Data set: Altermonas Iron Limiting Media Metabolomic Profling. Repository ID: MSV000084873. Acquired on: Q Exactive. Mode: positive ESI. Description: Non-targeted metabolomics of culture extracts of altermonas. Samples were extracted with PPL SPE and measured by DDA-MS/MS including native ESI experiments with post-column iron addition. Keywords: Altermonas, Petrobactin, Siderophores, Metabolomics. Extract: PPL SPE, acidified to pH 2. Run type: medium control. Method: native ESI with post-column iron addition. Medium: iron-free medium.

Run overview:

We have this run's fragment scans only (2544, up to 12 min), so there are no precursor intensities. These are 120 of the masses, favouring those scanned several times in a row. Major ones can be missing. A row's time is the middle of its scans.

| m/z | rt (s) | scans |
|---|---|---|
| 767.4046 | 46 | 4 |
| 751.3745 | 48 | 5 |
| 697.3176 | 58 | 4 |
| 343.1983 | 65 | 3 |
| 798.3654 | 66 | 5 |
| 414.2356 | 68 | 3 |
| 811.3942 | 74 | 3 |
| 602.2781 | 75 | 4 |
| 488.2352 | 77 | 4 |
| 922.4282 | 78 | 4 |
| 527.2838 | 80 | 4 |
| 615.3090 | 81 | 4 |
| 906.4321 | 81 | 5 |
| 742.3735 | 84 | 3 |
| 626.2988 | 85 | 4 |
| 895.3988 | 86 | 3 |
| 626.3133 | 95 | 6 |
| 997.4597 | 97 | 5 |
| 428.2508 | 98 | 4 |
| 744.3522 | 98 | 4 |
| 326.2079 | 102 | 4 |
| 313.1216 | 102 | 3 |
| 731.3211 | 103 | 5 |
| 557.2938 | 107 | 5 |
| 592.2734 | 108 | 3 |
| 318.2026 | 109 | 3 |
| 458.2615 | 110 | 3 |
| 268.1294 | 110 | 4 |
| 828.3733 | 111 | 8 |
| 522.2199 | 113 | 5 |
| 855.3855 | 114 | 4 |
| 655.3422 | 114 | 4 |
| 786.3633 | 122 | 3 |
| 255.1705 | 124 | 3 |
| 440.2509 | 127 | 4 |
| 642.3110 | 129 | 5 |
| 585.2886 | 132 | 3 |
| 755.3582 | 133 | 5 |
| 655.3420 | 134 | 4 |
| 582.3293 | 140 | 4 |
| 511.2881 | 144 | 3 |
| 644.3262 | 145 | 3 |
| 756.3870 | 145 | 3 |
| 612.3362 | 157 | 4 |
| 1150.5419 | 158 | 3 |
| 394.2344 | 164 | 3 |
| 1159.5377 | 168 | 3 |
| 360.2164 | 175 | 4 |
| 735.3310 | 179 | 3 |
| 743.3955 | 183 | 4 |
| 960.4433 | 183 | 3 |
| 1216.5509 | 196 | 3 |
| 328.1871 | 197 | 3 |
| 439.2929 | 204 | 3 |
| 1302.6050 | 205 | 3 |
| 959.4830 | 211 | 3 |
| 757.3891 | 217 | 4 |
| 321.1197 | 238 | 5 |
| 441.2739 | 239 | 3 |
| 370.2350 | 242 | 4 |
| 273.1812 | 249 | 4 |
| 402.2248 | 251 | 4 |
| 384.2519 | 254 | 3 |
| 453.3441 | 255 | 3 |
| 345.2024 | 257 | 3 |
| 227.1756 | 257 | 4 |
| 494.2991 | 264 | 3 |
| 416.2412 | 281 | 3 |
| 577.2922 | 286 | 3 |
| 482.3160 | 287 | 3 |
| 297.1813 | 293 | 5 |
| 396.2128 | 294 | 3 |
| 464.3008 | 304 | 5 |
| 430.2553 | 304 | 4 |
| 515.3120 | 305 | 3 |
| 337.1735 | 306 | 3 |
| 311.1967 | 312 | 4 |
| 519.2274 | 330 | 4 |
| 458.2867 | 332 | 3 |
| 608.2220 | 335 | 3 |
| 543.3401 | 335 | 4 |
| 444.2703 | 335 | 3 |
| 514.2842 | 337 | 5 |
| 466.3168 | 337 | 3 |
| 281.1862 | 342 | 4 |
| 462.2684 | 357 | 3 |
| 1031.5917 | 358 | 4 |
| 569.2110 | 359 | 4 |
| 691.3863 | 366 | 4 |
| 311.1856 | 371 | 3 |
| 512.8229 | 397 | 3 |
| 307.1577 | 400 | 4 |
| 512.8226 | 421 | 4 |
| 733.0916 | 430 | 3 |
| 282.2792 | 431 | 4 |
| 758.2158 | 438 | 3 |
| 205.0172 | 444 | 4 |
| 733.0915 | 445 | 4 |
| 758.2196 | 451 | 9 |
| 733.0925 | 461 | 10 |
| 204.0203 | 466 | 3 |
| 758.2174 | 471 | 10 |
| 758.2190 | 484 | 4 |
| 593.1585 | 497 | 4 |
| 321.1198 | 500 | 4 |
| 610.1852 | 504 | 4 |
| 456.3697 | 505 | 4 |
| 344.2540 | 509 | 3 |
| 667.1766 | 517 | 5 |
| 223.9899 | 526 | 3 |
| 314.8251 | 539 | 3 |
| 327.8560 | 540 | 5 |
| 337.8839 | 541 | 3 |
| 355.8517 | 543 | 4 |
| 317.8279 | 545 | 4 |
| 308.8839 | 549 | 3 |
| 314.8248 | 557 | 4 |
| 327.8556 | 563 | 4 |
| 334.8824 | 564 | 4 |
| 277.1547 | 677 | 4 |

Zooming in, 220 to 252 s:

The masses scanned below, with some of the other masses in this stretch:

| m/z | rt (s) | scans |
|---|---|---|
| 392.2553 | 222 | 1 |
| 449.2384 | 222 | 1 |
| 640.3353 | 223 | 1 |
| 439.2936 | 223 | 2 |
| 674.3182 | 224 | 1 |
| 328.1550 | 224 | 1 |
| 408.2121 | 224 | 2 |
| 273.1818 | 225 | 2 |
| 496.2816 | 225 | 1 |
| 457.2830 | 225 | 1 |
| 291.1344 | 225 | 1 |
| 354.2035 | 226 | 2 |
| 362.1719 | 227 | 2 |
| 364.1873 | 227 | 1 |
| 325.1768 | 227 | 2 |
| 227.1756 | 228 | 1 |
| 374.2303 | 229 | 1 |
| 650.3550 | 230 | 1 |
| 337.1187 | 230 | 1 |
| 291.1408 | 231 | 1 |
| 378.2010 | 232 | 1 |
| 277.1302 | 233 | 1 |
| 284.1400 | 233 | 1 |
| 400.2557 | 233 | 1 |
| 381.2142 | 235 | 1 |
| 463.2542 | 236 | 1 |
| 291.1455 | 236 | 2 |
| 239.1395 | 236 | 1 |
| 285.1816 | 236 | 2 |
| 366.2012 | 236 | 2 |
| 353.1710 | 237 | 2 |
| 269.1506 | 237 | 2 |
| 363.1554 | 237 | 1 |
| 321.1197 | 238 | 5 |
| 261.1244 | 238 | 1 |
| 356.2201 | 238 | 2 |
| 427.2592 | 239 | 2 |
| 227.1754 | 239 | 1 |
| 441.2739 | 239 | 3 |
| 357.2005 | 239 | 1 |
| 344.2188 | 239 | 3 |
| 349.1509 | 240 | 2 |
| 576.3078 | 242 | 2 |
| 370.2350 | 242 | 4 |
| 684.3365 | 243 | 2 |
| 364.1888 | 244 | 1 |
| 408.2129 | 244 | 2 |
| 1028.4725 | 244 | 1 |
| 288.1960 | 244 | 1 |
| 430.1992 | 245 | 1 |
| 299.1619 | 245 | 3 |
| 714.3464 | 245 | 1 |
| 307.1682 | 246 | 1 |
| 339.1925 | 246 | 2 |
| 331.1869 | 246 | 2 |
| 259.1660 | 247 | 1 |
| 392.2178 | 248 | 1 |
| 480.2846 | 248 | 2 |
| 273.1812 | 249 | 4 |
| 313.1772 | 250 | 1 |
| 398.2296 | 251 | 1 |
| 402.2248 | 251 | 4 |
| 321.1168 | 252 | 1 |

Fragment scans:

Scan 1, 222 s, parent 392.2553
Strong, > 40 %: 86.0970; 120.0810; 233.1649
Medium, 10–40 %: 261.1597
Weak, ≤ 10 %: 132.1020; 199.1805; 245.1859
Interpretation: [M+H]+ of C21H33N3O4; a weak lead is Phe-Leu-Ile, CCC(C)C(NC(=O)C(CC(C)C)NC(=O)C(N)Cc1ccccc1)C(=O)O or something close to it. Confidence 0.52.
Peaks:
86.0970: C5H12N+
120.0810: C8H10N+
233.1649: C14H21N2O+
245.1859: C12H25N2O3+
261.1597: C15H21N2O2+

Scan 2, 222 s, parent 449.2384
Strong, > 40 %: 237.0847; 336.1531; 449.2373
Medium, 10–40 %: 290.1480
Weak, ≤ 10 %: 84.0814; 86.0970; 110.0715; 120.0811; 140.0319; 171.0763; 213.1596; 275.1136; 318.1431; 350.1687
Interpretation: Ion C20H34N4NaO6+, likely [M+Na]+ of C20H34N4O6; structure open. Confidence 0.80.
Peaks:
86.0970: C5H12N+
120.0811: C8H10N+
237.0847: C9H14N2NaO4+
290.1480: C13H21N3NaO3+
336.1531: C14H23N3NaO5+
350.1687: C15H25N3NaO5+
449.2373: C20H34N4NaO6+ precursor

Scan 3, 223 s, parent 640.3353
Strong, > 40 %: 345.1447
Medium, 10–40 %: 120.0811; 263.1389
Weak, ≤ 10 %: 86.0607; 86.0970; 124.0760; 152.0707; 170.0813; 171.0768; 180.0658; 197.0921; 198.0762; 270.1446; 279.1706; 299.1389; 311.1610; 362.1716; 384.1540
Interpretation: By mass alone: 124.0760 C7H10NO+, 120.0811 C8H10N+, 86.0970 C5H12N+. No confident formula. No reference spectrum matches.

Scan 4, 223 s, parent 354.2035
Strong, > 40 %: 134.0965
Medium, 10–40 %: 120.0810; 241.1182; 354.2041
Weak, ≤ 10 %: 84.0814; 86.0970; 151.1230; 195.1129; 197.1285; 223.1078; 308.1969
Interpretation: Candidate ion formulas, none certain: C17H28N3O5+ 0.58. Top candidate: [M+H]+ of C17H27N3O5. Assuming C17H28N3O5+: peaks explained: 308.1969 C16H26N3O3+, 241.1182 C11H17N2O4+, 223.1078 C11H15N2O3+, 197.1285 C10H17N2O2+, 195.1129 C10H15N2O2+, 134.0965 C9H12N+, 120.0810 C8H10N+, 84.0814 C5H10N+. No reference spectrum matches.

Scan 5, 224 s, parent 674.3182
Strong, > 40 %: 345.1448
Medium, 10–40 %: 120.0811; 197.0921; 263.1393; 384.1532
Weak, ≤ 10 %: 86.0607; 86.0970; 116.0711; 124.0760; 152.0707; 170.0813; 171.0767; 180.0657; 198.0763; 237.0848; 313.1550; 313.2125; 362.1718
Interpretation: By mass alone: 152.0707 C8H10NO2+, 124.0760 C7H10NO+, 120.0811 C8H10N+, 86.0970 C5H12N+. Often a marker: 120.0811 (phenylalanine immonium); isomers are possible. No confident formula. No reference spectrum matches.

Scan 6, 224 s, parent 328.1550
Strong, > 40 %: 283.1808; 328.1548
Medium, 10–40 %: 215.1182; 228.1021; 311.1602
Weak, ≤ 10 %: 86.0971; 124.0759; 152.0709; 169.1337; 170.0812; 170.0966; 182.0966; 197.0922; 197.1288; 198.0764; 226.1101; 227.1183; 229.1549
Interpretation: Best ion formula, uncertain: C19H22NO4+.

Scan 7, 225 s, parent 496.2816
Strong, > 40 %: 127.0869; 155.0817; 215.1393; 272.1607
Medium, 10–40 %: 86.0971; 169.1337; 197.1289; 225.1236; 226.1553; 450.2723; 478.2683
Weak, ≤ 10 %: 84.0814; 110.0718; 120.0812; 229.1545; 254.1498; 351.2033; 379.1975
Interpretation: Best ion formula, uncertain: C28H38N3O5+. Confidence 0.71.
Peaks:
84.0814: C5H10N+
86.0971: C5H12N+
110.0718: C5H8N3+
120.0812: C8H10N+
127.0869: C6H11N2O+
155.0817: C7H11N2O2+
169.1337: C9H17N2O+
197.1289: C10H17N2O2+
215.1393: C10H19N2O3+
225.1236: C11H17N2O3+
226.1553: C11H20N3O2+
229.1545: C11H21N2O3+
254.1498: C12H20N3O3+
272.1607: C12H22N3O4+
478.2683: C28H36N3O4+

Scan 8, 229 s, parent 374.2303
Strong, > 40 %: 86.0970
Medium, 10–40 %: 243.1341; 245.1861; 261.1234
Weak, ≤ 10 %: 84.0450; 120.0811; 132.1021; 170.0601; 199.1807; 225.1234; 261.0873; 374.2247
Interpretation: [M+H]+ of C17H31N3O6; a weak lead is CC(C)CC(NC(=O)C(CC(C)C)NC(=O)CCC(N)C(=O)O)C(=O)O or something close to it. Confidence 0.51. Class: Carboxylic acids and derivatives.
Ranked candidates for C17H31N3O6 [M+H]+:
CC(C)CC(NC(=O)C(CC(C)C)NC(=O)CCC(N)C(=O)O)C(=O)O 0.41
CCCCC(NC(=O)C(CC(C)C)NC(=O)CCC(N)C(=O)O)C(=O)O 0.04
none of these 0.55
Peaks:
86.0970: C5H12N+
132.1021: C6H14NO2+
170.0601: C11H8NO+
243.1341: C11H19N2O4+
245.1861: C12H25N2O3+
261.1234: C14H17N2O3+
374.2247: C17H32N3O6+ precursor

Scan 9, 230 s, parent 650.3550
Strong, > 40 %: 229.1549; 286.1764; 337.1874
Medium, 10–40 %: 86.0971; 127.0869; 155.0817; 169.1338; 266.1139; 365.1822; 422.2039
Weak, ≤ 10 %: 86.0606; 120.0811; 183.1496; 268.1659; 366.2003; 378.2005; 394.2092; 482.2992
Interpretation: Ion C30H48N7O9+, likely [M+H]+ of C30H47N7O9; structure open. Confidence 0.88.
Peaks:
86.0606: C4H8NO+
86.0971: C5H12N+
120.0811: C8H10N+
127.0869: C6H11N2O+
155.0817: C7H11N2O2+
169.1338: C9H17N2O+
183.1496: C10H19N2O+
229.1549: C11H21N2O3+
266.1139: C12H16N3O4+
268.1659: C13H22N3O3+
286.1764: C13H24N3O4+
422.2039: C19H28N5O6+
482.2992: C23H40N5O6+

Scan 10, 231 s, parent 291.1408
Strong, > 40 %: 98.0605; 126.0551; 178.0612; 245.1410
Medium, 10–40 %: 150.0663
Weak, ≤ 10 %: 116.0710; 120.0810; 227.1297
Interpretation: No confident formula. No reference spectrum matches.

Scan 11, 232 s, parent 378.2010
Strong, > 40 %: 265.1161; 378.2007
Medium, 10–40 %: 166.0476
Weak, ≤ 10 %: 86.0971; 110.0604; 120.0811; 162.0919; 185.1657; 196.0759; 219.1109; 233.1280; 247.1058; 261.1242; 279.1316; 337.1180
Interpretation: Best ion formula, uncertain: C17H29N3NaO5+. Confidence 0.65.
Peaks:
86.0971: C5H12N+
120.0811: C8H10N+
166.0476: C6H9NNaO3+
196.0759: C13H10NO+
219.1109: C10H16N2NaO2+
247.1058: C11H16N2NaO3+
265.1161: C11H18N2NaO4+
279.1316: C12H20N2NaO4+
378.2007: C17H29N3NaO5+ precursor

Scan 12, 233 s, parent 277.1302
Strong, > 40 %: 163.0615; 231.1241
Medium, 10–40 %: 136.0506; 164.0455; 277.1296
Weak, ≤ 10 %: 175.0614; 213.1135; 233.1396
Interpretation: The ion is C13H17N4O3+. Confidence 0.95. Class: Carboxylic acids and derivatives.
Peaks:
136.0506: C6H6N3O+
163.0615: C7H7N4O+
164.0455: C7H6N3O2+
213.1135: C12H13N4+
231.1241: C12H15N4O+
233.1396: C12H17N4O+
277.1296: C13H17N4O3+ precursor

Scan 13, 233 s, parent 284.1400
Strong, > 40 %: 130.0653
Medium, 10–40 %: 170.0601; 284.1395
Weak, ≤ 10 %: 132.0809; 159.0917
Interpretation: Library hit: cyclo(L-Trp-L-Pro); C16H17N3O2; [M+H]+; O=C1NC(Cc2c[nH]c3ccccc23)C(=O)N2CCCC12.
Peaks:
130.0653: C9H8N+ indolylmethyl (quinolinium)
132.0809: C9H10N+ from *Cc1c[nH]c2ccccc12
159.0917: C10H11N2+ tryptophan immonium
170.0601: C11H8NO+
284.1395: C16H18N3O2+ precursor

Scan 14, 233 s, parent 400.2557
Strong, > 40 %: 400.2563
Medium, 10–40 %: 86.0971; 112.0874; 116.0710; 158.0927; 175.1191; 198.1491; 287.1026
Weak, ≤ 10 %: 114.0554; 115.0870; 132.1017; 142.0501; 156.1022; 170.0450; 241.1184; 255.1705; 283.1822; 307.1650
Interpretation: Best ion formula, uncertain: C18H34N5O5+. A better scan would help confirm this. Confidence 0.82.
Peaks:
86.0971: C5H12N+
112.0874: C5H10N3+
114.0554: C5H8NO2+
115.0870: C5H11N2O+
116.0710: C5H10NO2+
132.1017: C6H14NO2+
142.0501: C6H8NO3+
156.1022: C8H14NO2+
158.0927: C6H12N3O2+
170.0450: C7H8NO4+
175.1191: C6H15N4O2+
198.1491: C11H20NO2+
241.1184: C11H17N2O4+
255.1705: C13H23N2O3+
307.1650: C16H23N2O4+
400.2563: C18H34N5O5+ precursor

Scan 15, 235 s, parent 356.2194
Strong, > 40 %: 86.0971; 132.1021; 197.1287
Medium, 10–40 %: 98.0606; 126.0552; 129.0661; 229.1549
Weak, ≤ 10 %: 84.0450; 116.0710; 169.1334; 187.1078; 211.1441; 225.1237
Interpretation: The ion is C17H30N3O5+. Confidence 1.00.
Peaks:
84.0450: C4H6NO+
86.0971: C5H12N+
98.0606: C5H8NO+
126.0552: C6H8NO2+
129.0661: C5H9N2O2+
132.1021: C6H14NO2+
197.1287: C10H17N2O2+
211.1441: C11H19N2O2+
225.1237: C11H17N2O3+
229.1549: C11H21N2O3+

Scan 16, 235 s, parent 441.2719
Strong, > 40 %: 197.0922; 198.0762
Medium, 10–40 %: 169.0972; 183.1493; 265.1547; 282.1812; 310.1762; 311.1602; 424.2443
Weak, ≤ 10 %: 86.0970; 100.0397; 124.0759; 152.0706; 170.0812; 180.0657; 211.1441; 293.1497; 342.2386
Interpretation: Ion C21H37N4O6+, likely [M+H]+ of C21H36N4O6; structure open. Confidence 0.94. Class: Carboxylic acids and derivatives.
Peaks:
86.0970: C5H12N+
124.0759: C7H10NO+
152.0706: C8H10NO2+
169.0972: C8H13N2O2+
170.0812: C8H12NO3+
183.1493: C10H19N2O+
197.0922: C9H13N2O3+
198.0762: C9H12NO4+
211.1441: C11H19N2O2+
265.1547: C14H21N2O3+
282.1812: C14H24N3O3+
293.1497: C15H21N2O4+
310.1762: C15H24N3O4+
311.1602: C15H23N2O5+
424.2443: C21H34N3O6+

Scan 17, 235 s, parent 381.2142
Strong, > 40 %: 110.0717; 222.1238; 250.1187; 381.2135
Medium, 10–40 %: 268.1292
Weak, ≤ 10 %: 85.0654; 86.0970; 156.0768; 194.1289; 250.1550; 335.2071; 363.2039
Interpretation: Ion C18H29N4O5+, likely [M+H]+ of C18H28N4O5; structure open. Confidence 0.98.
Peaks:
86.0970: C5H12N+
110.0717: C5H8N3+
222.1238: C11H16N3O2+
250.1187: C12H16N3O3+
268.1292: C12H18N3O4+
381.2135: C18H29N4O5+ precursor

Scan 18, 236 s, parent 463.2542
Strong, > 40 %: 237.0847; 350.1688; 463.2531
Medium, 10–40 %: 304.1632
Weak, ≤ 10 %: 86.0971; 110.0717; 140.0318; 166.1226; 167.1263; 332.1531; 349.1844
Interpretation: Comes out with scan 16, and the two masses fit one molecule, C21H36N4O6, as [M+H]+ there and [M+Na]+ here. The ion is then C21H36N4NaO6+.
Peaks:
237.0847: C9H14N2NaO4+
304.1632: C14H23N3NaO3+
350.1688: C15H25N3NaO5+
463.2531: C21H36N4NaO6+ precursor

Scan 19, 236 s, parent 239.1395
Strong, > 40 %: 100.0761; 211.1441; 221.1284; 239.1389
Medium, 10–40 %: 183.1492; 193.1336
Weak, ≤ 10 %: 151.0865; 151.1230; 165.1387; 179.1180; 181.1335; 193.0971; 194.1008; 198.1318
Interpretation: Ion C12H19N2O3+, likely [M+H]+ of C12H18N2O3; structure open. Confidence 0.80.
Ranked candidates for C12H18N2O3 [M+H]+:
Flutimide, CC(C)C=C1N=C(CC(C)C)C(=O)N(O)C1=O 0.12
none of these 0.88
Peaks:
100.0761: C5H10NO+
151.1230: C9H15N2+
165.1387: C10H17N2+
183.1492: C10H19N2O+
193.1336: C11H17N2O+
211.1441: C11H19N2O2+
221.1284: C12H17N2O2+
239.1389: C12H19N2O3+ precursor

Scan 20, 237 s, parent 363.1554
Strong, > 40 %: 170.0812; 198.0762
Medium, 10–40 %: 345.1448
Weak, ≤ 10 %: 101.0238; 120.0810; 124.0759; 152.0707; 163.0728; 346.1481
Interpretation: Ion C18H23N2O6+, likely [M+H]+ of C18H22N2O6; structure open. Confidence 1.00.
Ranked candidates for C18H22N2O6 [M+H]+:
O=C(O)CCC(=O)N1CCCC1C(=O)NC(Cc1ccccc1)C(=O)O (in silico) 0.19
none of these 0.81
Peaks:
101.0238: C4H5O3+
124.0759: C7H10NO+
170.0812: C8H12NO3+
198.0762: C9H12NO4+
345.1448: C18H21N2O5+

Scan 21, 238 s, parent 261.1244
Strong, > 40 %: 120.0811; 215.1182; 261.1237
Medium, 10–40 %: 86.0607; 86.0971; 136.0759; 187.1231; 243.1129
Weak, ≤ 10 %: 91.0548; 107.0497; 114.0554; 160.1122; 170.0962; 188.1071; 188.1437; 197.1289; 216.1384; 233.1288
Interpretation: [M+H]+ of C14H16N2O3; probably cyclo(-L-Phe-D-6-Hyp), O=C1C(Cc2ccccc2)N=C(O)C2(O)CCCN12 or a near isomer. Confidence 0.72.
Peaks:
86.0607: C4H8NO+
86.0971: C5H12N+
107.0497: C7H7O+
114.0554: C5H8NO2+
120.0811: C8H10N+
136.0759: C8H10NO+
160.1122: C11H14N+
170.0962: C12H12N+
187.1231: C12H15N2+
188.1071: C12H14NO+
215.1182: C13H15N2O+
233.1288: C13H17N2O2+
243.1129: C14H15N2O2+
261.1237: C14H17N2O3+ precursor

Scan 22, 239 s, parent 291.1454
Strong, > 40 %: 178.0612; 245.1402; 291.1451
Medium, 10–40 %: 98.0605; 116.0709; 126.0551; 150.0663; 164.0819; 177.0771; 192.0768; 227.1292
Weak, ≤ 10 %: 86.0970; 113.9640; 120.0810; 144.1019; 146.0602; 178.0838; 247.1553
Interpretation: Ion C14H19N4O3+, likely [M+H]+ of C14H18N4O3; structure open. Confidence 0.96.
Peaks:
98.0605: C5H8NO+
116.0709: C5H10NO2+
120.0810: C8H10N+
126.0551: C6H8NO2+
144.1019: C7H14NO2+
146.0602: C9H8NO+
150.0663: C7H8N3O+
164.0819: C8H10N3O+
177.0771: C8H9N4O+
178.0612: C8H8N3O2+
192.0768: C9H10N3O2+
227.1292: C13H15N4+
245.1402: C13H17N4O+
247.1553: C13H19N4O+
291.1451: C14H19N4O3+ precursor

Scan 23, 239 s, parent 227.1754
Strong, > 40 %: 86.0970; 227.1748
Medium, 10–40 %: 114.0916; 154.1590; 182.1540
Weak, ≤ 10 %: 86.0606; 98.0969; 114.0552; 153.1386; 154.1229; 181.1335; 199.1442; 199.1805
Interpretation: The ion is C12H23N2O2+. Confidence 1.00.
Peaks:
86.0606: C4H8NO+
86.0970: C5H12N+
114.0552: C5H8NO2+
114.0916: C6H12NO+
154.1590: C10H20N+
181.1335: C10H17N2O+
182.1540: C11H20NO+
199.1805: C11H23N2O+
227.1748: C12H23N2O2+ precursor

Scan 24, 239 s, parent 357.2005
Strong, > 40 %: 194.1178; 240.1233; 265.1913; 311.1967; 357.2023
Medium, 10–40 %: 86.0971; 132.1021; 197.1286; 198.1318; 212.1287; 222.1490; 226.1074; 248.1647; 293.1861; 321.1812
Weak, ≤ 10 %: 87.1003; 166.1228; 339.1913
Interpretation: Ion C17H29N2O6+, likely [M+H]+ of C17H28N2O6; structure open. Confidence 0.95.
Peaks:
86.0971: C5H12N+
132.1021: C6H14NO2+
166.1228: C10H16NO+
194.1178: C11H16NO2+
197.1286: C10H17N2O2+
212.1287: C11H18NO3+
222.1490: C13H20NO2+
226.1074: C11H16NO4+
240.1233: C12H18NO4+
248.1647: C15H22NO2+
265.1913: C15H25N2O2+
293.1861: C16H25N2O3+
311.1967: C16H27N2O4+
321.1812: C17H25N2O4+
339.1913: C17H27N2O5+
357.2023: C17H29N2O6+ precursor

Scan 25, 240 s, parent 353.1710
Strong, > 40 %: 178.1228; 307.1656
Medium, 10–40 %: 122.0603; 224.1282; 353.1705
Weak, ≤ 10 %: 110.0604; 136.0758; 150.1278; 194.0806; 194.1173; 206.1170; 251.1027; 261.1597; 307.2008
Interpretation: Ion C17H25N2O6+, likely [M+H]+ of C17H24N2O6; structure open. Confidence 0.71.
Peaks:
122.0603: C7H8NO+
136.0758: C8H10NO+
178.1228: C11H16NO+
224.1282: C12H18NO3+
251.1027: C12H15N2O4+
307.1656: C16H23N2O4+
353.1705: C17H25N2O6+ precursor

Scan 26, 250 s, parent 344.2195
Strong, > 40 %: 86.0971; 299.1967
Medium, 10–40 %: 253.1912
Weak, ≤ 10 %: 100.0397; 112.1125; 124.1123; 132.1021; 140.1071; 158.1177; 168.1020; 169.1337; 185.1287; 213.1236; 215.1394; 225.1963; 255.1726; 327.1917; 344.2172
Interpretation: Best ion formula, uncertain: C16H30N3O5+. A better scan would help confirm this. Confidence 0.80.
Peaks:
86.0971: C5H12N+
132.1021: C6H14NO2+
140.1071: C8H14NO+
158.1177: C8H16NO2+
169.1337: C9H17N2O+
185.1287: C9H17N2O2+
213.1236: C10H17N2O3+
253.1912: C14H25N2O2+
299.1967: C15H27N2O4+
327.1917: C16H27N2O5+
344.2172: C16H30N3O5+ precursor

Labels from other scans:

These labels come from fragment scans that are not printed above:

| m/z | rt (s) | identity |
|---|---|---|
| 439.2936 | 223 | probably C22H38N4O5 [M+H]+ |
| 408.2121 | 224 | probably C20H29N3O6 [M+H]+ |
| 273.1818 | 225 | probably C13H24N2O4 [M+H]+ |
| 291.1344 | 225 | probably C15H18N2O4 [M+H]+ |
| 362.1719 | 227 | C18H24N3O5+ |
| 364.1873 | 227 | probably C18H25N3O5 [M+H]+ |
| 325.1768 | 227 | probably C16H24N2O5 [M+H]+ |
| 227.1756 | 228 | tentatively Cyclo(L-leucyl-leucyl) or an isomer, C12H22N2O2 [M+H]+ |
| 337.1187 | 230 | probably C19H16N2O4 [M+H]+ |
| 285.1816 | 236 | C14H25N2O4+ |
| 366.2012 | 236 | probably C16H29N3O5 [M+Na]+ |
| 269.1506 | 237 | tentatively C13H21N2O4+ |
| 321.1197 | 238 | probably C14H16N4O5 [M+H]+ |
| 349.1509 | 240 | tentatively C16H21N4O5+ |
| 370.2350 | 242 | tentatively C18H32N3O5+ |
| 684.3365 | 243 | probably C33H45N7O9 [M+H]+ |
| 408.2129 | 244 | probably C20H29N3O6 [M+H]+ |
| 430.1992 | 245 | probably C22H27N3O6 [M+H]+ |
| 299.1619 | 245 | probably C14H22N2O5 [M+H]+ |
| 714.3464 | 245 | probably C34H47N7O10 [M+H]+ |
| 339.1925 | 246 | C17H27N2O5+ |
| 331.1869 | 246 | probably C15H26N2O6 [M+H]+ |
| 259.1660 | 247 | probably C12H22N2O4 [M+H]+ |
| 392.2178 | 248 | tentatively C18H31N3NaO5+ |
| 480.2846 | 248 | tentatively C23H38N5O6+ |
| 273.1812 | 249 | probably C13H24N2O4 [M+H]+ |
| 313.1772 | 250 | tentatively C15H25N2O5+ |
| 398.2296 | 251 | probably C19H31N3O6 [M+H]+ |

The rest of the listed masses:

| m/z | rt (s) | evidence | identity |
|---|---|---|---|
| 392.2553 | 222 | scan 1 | tentatively Phe-Leu-Ile or an isomer, C21H33N3O4 [M+H]+ |
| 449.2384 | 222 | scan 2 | probably C20H34N4O6 [M+Na]+ |
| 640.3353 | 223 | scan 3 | unlabelled |
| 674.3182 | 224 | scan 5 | unlabelled |
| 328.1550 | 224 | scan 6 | tentatively C19H22NO4+ |
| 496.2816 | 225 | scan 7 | tentatively C28H38N3O5+ |
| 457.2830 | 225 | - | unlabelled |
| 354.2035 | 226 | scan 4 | unlabelled |
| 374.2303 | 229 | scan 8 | tentatively CC(C)CC(NC(=O)C(CC(C)C)NC(=O)CCC(N)C(=O)O)C(=O)O or an isomer, C17H31N3O6 [M+H]+ |
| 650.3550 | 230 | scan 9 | probably C30H47N7O9 [M+H]+ |
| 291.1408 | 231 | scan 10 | unlabelled |
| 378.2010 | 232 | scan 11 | tentatively C17H29N3NaO5+ |
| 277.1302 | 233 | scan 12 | C13H17N4O3+ |
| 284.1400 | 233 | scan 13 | putatively cyclo(L-Trp-L-Pro), C16H17N3O2 [M+H]+ |
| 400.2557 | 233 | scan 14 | tentatively C18H34N5O5+ |
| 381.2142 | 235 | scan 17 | probably C18H28N4O5 [M+H]+ |
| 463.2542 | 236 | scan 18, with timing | probably [M+Na]+ of the molecule that gives 441.2739 (C21H36N4O6) |
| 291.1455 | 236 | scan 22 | probably C14H18N4O3 [M+H]+ |
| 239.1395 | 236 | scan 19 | probably C12H18N2O3 [M+H]+ |
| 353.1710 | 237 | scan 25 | probably C17H24N2O6 [M+H]+ |
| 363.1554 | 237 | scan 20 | probably C18H22N2O6 [M+H]+ |
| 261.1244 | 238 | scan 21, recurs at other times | likely cyclo(-L-Phe-D-6-Hyp) or an isomer, C14H16N2O3 [M+H]+ (perhaps background, or a peak's tail) |
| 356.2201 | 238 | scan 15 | C17H30N3O5+ |
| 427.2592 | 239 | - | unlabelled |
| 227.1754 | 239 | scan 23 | C12H23N2O2+ |
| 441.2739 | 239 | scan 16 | probably C21H36N4O6 [M+H]+ |
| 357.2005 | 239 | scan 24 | probably C17H28N2O6 [M+H]+ |
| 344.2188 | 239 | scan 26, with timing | probably [M+H]+ of the molecule that gives 366.2012 (C16H29N3O5) |
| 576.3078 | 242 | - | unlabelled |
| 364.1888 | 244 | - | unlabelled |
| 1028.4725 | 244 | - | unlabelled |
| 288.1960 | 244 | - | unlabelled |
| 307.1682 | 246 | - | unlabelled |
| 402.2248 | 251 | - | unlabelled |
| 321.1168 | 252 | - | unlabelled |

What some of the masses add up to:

- At 236 s, 2 masses probably come from one molecule, C16H29N3O5: 366.2012 [M+Na]+ and 344.2188 [M+H]+.
- At 239 s, 2 masses probably come from one molecule, C21H36N4O6: 441.2739 [M+H]+ and 463.2542 [M+Na]+.